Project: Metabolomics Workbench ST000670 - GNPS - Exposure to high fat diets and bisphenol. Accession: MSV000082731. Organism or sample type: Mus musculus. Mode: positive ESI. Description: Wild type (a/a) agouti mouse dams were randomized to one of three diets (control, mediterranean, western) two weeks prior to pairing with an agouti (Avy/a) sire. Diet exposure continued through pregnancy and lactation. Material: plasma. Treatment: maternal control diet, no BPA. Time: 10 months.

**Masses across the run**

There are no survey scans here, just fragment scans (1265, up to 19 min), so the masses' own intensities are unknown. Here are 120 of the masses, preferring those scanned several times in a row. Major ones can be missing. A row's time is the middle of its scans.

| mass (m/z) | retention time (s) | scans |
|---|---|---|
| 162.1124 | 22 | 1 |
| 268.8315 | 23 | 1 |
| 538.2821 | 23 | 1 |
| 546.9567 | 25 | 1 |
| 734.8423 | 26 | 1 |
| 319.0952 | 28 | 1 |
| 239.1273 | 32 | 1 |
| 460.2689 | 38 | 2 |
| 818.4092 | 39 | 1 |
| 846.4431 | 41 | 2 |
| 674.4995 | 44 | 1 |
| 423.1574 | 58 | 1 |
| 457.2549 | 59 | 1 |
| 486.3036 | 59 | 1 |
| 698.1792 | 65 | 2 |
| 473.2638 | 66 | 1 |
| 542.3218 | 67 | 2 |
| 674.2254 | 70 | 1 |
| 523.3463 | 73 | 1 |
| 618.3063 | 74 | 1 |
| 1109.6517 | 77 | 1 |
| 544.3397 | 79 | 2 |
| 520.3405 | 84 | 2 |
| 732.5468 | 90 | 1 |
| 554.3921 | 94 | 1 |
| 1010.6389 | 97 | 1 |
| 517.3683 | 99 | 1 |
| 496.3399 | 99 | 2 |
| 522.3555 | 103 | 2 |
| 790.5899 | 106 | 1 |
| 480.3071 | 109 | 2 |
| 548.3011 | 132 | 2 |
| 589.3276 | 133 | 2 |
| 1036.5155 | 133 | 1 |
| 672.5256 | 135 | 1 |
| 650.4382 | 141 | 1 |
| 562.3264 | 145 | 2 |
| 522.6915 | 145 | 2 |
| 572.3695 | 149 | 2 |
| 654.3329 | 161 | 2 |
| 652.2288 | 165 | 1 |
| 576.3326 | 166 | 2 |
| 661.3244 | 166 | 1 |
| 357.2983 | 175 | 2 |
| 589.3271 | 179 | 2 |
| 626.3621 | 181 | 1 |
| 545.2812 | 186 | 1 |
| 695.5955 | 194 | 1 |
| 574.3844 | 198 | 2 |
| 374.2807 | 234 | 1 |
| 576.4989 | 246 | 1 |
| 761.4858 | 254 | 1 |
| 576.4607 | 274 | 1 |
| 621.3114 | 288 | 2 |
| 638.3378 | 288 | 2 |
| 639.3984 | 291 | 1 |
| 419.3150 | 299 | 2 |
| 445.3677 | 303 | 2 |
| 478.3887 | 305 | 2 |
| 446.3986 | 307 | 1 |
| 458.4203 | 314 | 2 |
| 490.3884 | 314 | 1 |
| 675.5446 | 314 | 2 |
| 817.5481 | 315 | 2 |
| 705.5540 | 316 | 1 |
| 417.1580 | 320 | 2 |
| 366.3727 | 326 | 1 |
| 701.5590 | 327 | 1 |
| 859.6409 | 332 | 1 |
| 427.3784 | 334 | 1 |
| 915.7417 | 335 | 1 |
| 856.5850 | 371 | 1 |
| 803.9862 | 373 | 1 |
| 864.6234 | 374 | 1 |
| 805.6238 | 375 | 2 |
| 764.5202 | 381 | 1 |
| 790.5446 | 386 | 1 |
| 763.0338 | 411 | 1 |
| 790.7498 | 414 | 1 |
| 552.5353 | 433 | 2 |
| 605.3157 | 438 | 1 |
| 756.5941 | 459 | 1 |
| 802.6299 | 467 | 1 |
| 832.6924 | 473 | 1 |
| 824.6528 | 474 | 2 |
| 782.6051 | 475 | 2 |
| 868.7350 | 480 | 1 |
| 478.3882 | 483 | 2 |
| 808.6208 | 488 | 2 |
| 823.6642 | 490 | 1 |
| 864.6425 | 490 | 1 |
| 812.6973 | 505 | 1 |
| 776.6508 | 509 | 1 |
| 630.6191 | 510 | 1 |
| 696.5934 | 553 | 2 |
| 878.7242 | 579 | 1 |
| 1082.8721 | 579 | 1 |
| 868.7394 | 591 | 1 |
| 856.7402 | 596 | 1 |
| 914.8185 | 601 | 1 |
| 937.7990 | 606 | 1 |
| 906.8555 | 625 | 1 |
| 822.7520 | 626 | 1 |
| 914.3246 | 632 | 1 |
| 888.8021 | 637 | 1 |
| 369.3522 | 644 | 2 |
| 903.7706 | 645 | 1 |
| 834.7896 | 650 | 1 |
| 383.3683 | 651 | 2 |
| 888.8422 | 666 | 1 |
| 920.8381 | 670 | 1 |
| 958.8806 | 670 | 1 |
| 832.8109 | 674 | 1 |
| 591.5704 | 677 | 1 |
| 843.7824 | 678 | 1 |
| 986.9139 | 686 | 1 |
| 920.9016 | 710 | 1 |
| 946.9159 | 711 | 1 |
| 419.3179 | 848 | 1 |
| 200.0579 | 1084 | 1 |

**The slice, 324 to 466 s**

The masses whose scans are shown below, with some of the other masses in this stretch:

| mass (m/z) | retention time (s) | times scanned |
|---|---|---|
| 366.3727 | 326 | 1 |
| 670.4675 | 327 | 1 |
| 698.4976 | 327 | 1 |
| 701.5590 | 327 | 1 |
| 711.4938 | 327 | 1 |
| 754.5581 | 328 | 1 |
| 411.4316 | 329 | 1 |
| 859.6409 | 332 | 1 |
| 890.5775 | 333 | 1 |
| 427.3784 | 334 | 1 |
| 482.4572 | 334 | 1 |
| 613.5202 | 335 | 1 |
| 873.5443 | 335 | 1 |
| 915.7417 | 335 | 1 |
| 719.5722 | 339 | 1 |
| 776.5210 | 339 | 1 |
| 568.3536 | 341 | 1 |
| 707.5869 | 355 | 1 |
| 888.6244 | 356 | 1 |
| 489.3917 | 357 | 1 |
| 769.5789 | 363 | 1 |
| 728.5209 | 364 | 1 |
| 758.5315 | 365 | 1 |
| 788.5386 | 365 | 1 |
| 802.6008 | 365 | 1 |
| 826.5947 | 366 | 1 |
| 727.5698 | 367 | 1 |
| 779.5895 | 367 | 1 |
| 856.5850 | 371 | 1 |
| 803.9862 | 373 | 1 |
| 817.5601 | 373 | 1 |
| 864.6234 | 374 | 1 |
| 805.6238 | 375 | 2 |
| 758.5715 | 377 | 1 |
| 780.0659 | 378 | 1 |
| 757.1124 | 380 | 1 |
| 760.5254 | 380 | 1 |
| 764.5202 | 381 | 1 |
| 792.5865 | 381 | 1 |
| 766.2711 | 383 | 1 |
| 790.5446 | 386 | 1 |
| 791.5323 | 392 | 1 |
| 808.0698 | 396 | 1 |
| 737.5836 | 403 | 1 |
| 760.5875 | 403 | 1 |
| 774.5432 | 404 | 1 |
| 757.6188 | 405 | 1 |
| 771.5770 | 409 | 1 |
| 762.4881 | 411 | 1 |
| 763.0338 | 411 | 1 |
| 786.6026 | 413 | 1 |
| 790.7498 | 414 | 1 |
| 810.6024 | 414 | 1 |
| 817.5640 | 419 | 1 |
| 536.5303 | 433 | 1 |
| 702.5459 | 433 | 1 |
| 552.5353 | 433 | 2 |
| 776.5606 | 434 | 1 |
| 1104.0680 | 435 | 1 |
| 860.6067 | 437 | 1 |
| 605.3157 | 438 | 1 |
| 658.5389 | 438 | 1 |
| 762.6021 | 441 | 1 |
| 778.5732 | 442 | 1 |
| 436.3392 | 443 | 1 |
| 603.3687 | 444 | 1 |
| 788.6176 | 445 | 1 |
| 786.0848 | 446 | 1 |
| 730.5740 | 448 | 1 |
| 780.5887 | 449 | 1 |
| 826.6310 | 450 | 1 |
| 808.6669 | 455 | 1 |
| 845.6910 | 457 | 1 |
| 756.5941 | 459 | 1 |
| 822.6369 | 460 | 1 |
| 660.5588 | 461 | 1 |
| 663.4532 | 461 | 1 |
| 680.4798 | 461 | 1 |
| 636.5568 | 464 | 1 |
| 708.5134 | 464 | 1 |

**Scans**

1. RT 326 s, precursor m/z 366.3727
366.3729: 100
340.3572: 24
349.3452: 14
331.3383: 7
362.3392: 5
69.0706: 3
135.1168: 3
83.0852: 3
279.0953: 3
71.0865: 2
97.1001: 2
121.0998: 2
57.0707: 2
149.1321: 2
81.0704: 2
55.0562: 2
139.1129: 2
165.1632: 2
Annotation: A weak lead: FA 24:1 amide, C24H47NO, [M+H]+. Confidence 0.59.
Annotated peaks:
- 366.3729: C24H48NO+ (precursor)
- 349.3452: C24H45O+
- 340.3572: C22H46NO+
- 331.3383: C24H43+
- 165.1632: C12H21+
- 149.1321: C11H17+
- 139.1129: C9H15O+
- 135.1168: C10H15+
- 83.0852: C6H11+
- 81.0704: C6H9+
- 71.0865: C5H11+
- 69.0706: C5H9+
- 57.0707: C4H9+

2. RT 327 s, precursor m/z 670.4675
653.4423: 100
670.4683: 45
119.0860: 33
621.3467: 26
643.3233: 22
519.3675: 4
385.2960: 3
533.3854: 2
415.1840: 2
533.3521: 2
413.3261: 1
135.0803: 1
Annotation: C40H64NO7+; most likely C40H60O7 as [M+NH4]+. No structure assigned. Confidence 0.76.
Annotated peaks:
- 670.4683: C40H64NO7+ (precursor)
- 653.4423: C40H61O7+
- 119.0860: C9H11+

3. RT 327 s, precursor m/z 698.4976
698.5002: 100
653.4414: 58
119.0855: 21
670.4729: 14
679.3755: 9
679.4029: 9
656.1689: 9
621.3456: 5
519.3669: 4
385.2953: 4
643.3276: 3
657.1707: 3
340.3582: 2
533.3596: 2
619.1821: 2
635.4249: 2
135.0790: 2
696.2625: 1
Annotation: Losses from the precursor: C2H7N to 653.4414. Fragments with one fitting formula: 119.0855 C9H11+. Formula candidates: C42H68NO7+ 0.17. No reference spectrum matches.

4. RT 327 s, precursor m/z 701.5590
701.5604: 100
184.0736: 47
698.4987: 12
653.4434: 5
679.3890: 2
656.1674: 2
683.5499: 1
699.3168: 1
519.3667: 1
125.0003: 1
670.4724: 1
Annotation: Fragments are those of a sphingomyelin. Mass fits SM 34:2;O2, C39H77N2O6P, as [M+H]+.
Annotated peaks:
- 701.5604: C39H78N2O6P+ (precursor)
- 184.0736: C5H15NO4P+

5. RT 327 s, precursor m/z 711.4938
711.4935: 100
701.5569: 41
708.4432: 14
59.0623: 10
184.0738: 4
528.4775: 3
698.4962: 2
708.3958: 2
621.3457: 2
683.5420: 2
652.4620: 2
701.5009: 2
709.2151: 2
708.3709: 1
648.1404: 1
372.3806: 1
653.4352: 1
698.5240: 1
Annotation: Tentative composition C42H67N2O7+. This ion alone may not settle the call.

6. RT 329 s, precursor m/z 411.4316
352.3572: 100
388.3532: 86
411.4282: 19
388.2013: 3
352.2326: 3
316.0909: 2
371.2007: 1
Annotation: Tentative composition C26H55N2O+. Confidence 0.67.
Annotated peaks:
- 411.4282: C26H55N2O+ (precursor)
- 352.3572: C23H46NO+

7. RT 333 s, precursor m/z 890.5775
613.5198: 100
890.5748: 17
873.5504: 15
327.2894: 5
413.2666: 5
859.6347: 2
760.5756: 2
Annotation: Fragments are those of a phosphatidylinositol. Mass fits PI 37:4, C46H81O13P, as [M+NH4]+. Only the total of carbons and double bonds is known.
Annotated peaks:
- 890.5748: C46H85NO13P+ (precursor)
- 873.5504: C46H82O13P+
- 613.5198: C40H69O4+
- 327.2894: C20H39O3+

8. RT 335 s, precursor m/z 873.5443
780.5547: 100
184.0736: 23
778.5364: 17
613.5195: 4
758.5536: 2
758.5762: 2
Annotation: Comes out with scan 7, and the two masses fit one molecule, C46H81O13P, as [M+NH4]+ there and [M+H]+ here. The ion is then C46H82O13P+.

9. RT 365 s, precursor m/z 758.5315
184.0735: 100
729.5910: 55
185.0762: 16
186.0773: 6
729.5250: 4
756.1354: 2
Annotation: Tentative composition C41H77NO9P+. Confidence 0.85.
Annotated peaks:
- 184.0735: C5H15NO4P+

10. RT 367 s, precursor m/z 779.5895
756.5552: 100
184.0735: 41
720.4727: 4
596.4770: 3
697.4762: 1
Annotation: Tentative composition C41H84N2O9P+. Some main peaks are unassigned, so the spectrum may be mixed.

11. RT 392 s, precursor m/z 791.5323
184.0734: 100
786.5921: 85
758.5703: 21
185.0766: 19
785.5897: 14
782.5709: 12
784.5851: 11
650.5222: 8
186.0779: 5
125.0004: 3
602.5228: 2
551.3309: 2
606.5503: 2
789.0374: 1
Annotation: A weak lead: PC 36:8, C44H72NO8P, [M+NH4]+.

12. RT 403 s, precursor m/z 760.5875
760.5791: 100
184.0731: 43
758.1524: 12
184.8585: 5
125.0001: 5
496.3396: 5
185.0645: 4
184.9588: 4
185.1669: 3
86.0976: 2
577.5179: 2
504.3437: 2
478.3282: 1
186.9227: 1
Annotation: phosphatidylcholine; PC 34:1; C42H82NO8P; [M+H]+.
Annotated peaks:
- 760.5791: C42H83NO8P+ (precursor)
- 577.5179: C37H69O4+
- 504.3437: C26H51NO6P+
- 496.3396: C24H51NO7P+
- 184.0731: C5H15NO4P+
- 125.0001: C2H6O4P+
- 86.0976: C5H12N+

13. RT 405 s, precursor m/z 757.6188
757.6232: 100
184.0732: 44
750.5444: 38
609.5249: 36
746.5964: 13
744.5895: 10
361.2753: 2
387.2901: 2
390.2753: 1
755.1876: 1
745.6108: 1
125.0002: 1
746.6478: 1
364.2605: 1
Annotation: sphingomyelin; SM 38:2;O2; C43H85N2O6P; [M+H]+.
Annotated peaks:
- 757.6232: C43H86N2O6P+ (precursor)
- 387.2901: C25H39O3+
- 184.0732: C5H15NO4P+

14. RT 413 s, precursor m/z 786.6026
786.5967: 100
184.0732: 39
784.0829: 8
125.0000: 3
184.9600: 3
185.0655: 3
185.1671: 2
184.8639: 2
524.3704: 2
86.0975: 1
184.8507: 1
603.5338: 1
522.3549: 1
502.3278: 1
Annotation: phosphatidylcholine; PC 36:2; C44H84NO8P; [M+H]+. Sum composition; the individual chains are not resolved.
Annotated peaks:
- 786.5967: C44H85NO8P+ (precursor)
- 524.3704: C26H55NO7P+
- 184.0732: C5H15NO4P+
- 125.0000: C2H6O4P+

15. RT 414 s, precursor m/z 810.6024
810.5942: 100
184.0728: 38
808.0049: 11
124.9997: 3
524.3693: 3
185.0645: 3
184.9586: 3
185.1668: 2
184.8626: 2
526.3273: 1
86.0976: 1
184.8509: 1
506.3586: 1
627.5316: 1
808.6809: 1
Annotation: phosphatidylcholine; PC 38:4; C46H84NO8P; [M+H]+.
Annotated peaks:
- 810.5942: C46H85NO8P+ (precursor)
- 524.3693: C26H55NO7P+
- 184.0728: C5H15NO4P+
- 124.9997: C2H6O4P+

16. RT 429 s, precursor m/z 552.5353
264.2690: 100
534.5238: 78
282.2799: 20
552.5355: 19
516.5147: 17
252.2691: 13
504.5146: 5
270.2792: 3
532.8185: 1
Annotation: ceramide; Cer 18:1;O2/17:0; C35H69NO3; [M+H]+. Double-bond positions are not determined.
Annotated peaks:
- 552.5355: C35H70NO3+ (precursor)
- 534.5238: C35H68NO2+
- 516.5147: C35H66NO+
- 504.5146: C34H66NO+
- 282.2799: C18H36NO+
- 264.2690: C18H34N+
- 252.2691: C17H34N+

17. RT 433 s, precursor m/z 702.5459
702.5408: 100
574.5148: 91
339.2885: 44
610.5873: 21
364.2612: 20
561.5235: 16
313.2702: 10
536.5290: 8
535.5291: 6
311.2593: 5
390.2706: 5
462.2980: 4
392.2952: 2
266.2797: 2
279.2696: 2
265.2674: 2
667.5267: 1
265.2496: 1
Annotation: C39H77NO7P+; most likely C39H76NO7P as [M+H]+. No structure assigned. Confidence 0.97.
Annotated peaks:
- 702.5408: C39H77NO7P+ (precursor)
- 561.5235: C37H69O3+
- 462.2980: C23H45NO6P+
- 364.2612: C18H39NO4P+
- 339.2885: C21H39O3+
- 311.2593: C19H35O3+

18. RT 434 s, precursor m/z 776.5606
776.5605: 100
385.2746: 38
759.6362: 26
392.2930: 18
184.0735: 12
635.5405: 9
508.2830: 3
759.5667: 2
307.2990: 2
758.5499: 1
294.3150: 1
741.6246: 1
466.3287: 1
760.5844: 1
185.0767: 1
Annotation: The ion is C45H79NO7P+. Confidence 1.00. Likely class: Glycerophospholipids.
Annotated peaks:
- 776.5605: C45H79NO7P+ (precursor)
- 635.5405: C43H71O3+
- 508.2830: C27H43NO6P+
- 385.2746: C25H37O3+
- 307.2990: C21H39O+
- 184.0735: C5H15NO4P+

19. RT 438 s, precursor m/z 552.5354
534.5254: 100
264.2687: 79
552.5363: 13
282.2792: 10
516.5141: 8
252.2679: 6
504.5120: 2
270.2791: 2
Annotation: The fragments point to ceramide: Cer 18:1;O2/17:0, C35H69NO3, [M+H]+. Double-bond positions are not determined.
Annotated peaks:
- 552.5363: C35H70NO3+ (precursor)
- 534.5254: C35H68NO2+
- 516.5141: C35H66NO+
- 282.2792: C18H36NO+
- 264.2687: C18H34N+
- 252.2679: C17H34N+

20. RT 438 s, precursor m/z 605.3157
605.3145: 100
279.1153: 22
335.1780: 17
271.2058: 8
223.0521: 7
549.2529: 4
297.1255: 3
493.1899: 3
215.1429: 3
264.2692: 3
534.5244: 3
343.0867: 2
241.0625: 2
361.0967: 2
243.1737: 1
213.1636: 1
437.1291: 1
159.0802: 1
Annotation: Tentative: Bis (2,4-di-tert-butylphenyl) pentaerythritol diphosphite (C33H50O6P2, [M+H]+), CC(C)(C)c1ccc(OP2OCC3(CO2)COP(Oc2ccc(C(C)(C)C)cc2C(C)(C)C)OC3)c(C(C)(C)C)c1, or a close isomer.
Annotated peaks:
- 605.3145: C33H51O6P2+ (precursor)
- 335.1780: C19H28O3P+
- 279.1153: C15H20O3P+
- 271.2058: C19H27O+
- 243.1737: C17H23O+
- 223.0521: C11H12O3P+
- 215.1429: C15H19O+
- 213.1636: C16H21+
- 159.0802: C11H11O+

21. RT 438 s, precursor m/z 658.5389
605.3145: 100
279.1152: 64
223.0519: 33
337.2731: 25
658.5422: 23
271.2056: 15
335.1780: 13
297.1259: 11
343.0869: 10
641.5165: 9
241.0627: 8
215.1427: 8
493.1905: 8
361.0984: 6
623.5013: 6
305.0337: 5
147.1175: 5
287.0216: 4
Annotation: [M+NH4]+ of DG 18:2_20:4, C41H68O5 (rule-based lipid annotation).
Annotated peaks:
- 658.5422: C41H72NO5+ (precursor)
- 641.5165: C41H69O5+
- 623.5013: C41H67O4+
- 337.2731: C21H37O3+
- 271.2056: C19H27O+
- 215.1427: C15H19O+
- 147.1175: C11H15+

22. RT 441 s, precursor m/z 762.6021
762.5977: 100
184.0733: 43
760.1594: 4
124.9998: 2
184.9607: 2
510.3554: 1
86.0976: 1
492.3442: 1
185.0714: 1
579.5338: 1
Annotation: Level 3: PC 34:0 | C42H84NO8P | [M+H]+.
Annotated peaks:
- 762.5977: C42H85NO8P+ (precursor)
- 184.0733: C5H15NO4P+
- 124.9998: C2H6O4P+

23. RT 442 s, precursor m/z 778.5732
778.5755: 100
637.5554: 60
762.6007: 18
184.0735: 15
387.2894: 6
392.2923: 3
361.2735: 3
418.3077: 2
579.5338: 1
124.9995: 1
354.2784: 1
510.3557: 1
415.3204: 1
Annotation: The ion is C45H81NO7P+. Confidence 0.97. Likely class: Glycerophospholipids.
Annotated peaks:
- 778.5755: C45H81NO7P+ (precursor)
- 637.5554: C43H73O3+
- 392.2923: C20H43NO4P+
- 387.2894: C25H39O3+
- 361.2735: C23H37O3+
- 184.0735: C5H15NO4P+

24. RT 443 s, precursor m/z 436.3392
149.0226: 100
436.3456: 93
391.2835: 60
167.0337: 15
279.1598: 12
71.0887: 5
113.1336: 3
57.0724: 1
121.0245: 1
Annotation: C26H46NO4+; most likely C26H42O4 as [M+NH4]+. No structure assigned. Confidence 0.94.
Annotated peaks:
- 436.3456: C26H46NO4+ (precursor)
- 391.2835: C24H39O4+
- 279.1598: C16H23O4+
- 167.0337: C8H7O4+
- 149.0226: C8H5O3+

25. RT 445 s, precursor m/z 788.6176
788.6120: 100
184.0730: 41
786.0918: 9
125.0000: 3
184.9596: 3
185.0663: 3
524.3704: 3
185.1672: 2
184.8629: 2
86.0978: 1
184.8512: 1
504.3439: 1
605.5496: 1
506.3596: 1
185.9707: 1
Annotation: Lipid: PC 36:1 (C44H86NO8P, [M+H]+).
Annotated peaks:
- 788.6120: C44H87NO8P+ (precursor)
- 524.3704: C26H55NO7P+
- 184.0730: C5H15NO4P+
- 125.0000: C2H6O4P+

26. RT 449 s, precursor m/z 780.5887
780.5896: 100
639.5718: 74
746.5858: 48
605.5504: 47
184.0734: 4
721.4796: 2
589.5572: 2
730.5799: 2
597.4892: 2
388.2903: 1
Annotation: The ion is C45H83NO7P+. Confidence 0.97.
Annotated peaks:
- 780.5896: C45H83NO7P+ (precursor)
- 639.5718: C43H75O3+
- 605.5504: C39H73O4+
- 184.0734: C5H15NO4P+

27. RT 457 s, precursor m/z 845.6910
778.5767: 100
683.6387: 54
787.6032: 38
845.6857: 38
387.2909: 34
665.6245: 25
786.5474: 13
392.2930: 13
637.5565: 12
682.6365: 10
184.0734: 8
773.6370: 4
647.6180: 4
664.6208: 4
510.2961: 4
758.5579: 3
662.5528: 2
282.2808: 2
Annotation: Losses from the precursor: C6H10O5 to 683.6387, C6H12O6 to 665.6245. Formula: undetermined. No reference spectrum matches.

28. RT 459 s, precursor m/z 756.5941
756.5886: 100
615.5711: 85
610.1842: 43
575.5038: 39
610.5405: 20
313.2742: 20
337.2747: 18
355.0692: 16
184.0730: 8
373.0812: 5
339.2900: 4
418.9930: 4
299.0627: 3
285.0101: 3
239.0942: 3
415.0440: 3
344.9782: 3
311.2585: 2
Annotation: The ion is C43H83NO7P+. Confidence 0.94.
Annotated peaks:
- 756.5886: C43H83NO7P+ (precursor)
- 615.5711: C41H75O3+
- 575.5038: C37H67O4+
- 339.2900: C21H39O3+
- 337.2747: C21H37O3+
- 313.2742: C19H37O3+
- 184.0730: C5H15NO4P+

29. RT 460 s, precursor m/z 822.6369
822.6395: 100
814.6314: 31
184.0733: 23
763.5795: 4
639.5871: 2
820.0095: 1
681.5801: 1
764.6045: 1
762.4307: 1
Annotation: Lipid: PC O-40:5 (C48H88NO7P, [M+H]+).
Annotated peaks:
- 822.6395: C48H89NO7P+ (precursor)
- 184.0733: C5H15NO4P+

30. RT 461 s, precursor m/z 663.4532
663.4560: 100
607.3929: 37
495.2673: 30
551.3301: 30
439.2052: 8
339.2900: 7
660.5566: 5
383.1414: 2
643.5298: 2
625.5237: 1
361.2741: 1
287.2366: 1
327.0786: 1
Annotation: Level 2: Tris(2,4-di-tert-butylphenyl)phosphate | C42H63O4P | [M+H]+ | CC(C)(C)c1ccc(OP(=O)(Oc2ccc(C(C)(C)C)cc2C(C)(C)C)Oc2ccc(C(C)(C)C)cc2C(C)(C)C)c(C(C)(C)C)c1.
Annotated peaks:
- 663.4560: C42H64O4P+ (precursor)
- 607.3929: C38H56O4P+
- 551.3301: C34H48O4P+
- 495.2673: C30H40O4P+
- 439.2052: C26H32O4P+
- 383.1414: C22H24O4P+

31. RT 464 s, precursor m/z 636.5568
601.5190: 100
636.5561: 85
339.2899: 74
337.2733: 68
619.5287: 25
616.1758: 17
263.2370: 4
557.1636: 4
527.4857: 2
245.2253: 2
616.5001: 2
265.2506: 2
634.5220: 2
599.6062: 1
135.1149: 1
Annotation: Fragments are those of a diacylglycerol. Mass fits DG 18:1_18:2, C39H70O5, as [M+NH4]+. Chain lengths come from the fragments; sn-positions and double-bond positions are open.
Annotated peaks:
- 636.5561: C39H74NO5+ (precursor)
- 619.5287: C39H71O5+
- 601.5190: C39H69O4+
- 339.2899: C21H39O3+
- 337.2733: C21H37O3+

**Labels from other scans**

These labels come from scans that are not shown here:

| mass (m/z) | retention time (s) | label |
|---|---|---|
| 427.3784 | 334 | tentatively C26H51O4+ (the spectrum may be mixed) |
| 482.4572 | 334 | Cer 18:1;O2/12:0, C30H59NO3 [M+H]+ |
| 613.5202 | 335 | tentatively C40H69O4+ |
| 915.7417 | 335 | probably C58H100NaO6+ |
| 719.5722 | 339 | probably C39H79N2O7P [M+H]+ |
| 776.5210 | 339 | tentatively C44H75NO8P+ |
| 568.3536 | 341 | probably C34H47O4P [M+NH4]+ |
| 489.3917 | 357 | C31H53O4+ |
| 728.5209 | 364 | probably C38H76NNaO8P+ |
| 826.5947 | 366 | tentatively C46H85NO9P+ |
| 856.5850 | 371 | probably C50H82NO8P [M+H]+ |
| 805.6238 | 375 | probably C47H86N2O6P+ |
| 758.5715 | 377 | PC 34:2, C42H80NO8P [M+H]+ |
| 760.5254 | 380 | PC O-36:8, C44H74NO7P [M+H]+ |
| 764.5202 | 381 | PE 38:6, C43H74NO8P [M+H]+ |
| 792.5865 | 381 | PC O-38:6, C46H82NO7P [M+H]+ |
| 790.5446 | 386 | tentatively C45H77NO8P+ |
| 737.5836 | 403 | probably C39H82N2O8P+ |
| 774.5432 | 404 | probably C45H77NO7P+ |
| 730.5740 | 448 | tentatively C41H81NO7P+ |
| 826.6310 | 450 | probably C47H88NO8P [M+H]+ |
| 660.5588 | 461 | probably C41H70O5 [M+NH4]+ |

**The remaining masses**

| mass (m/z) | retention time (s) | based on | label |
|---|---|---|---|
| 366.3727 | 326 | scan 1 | tentatively FA 24:1 amide, C24H47NO [M+H]+, usually a lab contaminant |
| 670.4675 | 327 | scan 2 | probably C40H60O7 [M+NH4]+ |
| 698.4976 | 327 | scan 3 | unlabelled |
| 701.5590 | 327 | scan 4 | SM 34:2;O2, C39H77N2O6P [M+H]+ |
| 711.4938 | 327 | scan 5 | tentatively C42H67N2O7+ |
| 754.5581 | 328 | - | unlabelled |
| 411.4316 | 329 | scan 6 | tentatively C26H55N2O+ |
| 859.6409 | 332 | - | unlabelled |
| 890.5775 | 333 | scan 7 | PI 37:4, C46H81O13P [M+NH4]+ |
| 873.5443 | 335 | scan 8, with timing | probably [M+H]+ of the molecule that gives 890.5775 (PI 37:4) |
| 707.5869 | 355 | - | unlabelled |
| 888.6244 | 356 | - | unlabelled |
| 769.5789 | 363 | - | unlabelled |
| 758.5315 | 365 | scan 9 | tentatively C41H77NO9P+ |
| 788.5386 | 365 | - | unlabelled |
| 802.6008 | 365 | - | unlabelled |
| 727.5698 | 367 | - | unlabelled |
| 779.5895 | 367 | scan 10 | tentatively C41H84N2O9P+ (the spectrum may be mixed) |
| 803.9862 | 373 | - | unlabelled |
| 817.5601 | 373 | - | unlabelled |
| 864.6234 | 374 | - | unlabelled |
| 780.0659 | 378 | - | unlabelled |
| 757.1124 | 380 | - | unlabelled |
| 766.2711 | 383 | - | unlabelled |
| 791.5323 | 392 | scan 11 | tentatively PC 36:8, C44H72NO8P [M+NH4]+ |
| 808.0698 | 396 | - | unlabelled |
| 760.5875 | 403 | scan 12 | PC 34:1, C42H82NO8P [M+H]+ |
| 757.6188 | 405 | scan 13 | SM 38:2;O2, C43H85N2O6P [M+H]+ |
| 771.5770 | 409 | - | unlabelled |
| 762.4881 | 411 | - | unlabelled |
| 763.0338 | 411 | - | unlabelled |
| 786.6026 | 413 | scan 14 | PC 36:2, C44H84NO8P [M+H]+ |
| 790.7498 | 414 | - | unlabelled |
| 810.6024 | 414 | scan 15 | PC 38:4, C46H84NO8P [M+H]+ |
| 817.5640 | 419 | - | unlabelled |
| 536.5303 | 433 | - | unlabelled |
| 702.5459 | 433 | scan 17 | probably C39H76NO7P [M+H]+ |
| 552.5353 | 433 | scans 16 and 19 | Cer 18:1;O2/17:0, C35H69NO3 [M+H]+ |
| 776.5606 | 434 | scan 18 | C45H79NO7P+ |
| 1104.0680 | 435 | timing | probably [2M+H]+ of the molecule that gives 552.5353 (Cer 18:1;O2/17:0) |
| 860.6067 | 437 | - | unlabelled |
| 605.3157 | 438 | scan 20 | tentatively Bis (2,4-di-tert-butylphenyl) pentaerythritol diphosphite or an isomer, C33H50O6P2 [M+H]+, usually a lab contaminant |
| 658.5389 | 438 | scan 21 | DG 18:2_20:4, C41H68O5 [M+NH4]+ |
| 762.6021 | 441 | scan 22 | PC 34:0, C42H84NO8P [M+H]+ |
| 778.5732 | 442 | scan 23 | C45H81NO7P+ |
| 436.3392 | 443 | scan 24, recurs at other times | probably C26H42O4 [M+NH4]+ (perhaps background, or a peak's tail) |
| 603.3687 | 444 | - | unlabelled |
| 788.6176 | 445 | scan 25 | PC 36:1, C44H86NO8P [M+H]+ |
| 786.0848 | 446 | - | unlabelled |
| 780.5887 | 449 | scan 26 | C45H83NO7P+ |
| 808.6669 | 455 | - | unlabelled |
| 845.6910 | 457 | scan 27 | unlabelled |
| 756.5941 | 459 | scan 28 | C43H83NO7P+ |
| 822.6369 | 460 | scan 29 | PC O-40:5, C48H88NO7P [M+H]+ |
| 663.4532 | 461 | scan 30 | putatively Tris(2,4-di-tert-butylphenyl)phosphate, C42H63O4P [M+H]+, usually a lab contaminant |
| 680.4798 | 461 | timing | probably [M+NH4]+ of the molecule that gives 663.4532 (putatively Tris(2,4-di-tert-butylphenyl)phosphate), usually a lab contaminant |
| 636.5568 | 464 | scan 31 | DG 18:1_18:2, C39H70O5 [M+NH4]+ |
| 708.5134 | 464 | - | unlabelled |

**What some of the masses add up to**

- At 333 s, 2 masses probably come from one molecule, PI 37:4 (C46H81O13P): 890.5775 [M+NH4]+ and 873.5443 [M+H]+.
- At 433 s, 2 masses probably come from one molecule, Cer 18:1;O2/17:0 (C35H69NO3): 552.5353 [M+H]+ and 1104.0680 [2M+H]+.
- At 461 s, 2 masses probably come from one molecule, putatively Tris(2,4-di-tert-butylphenyl)phosphate (C42H63O4P), usually a lab contaminant: 663.4532 [M+H]+ and 680.4798 [M+NH4]+.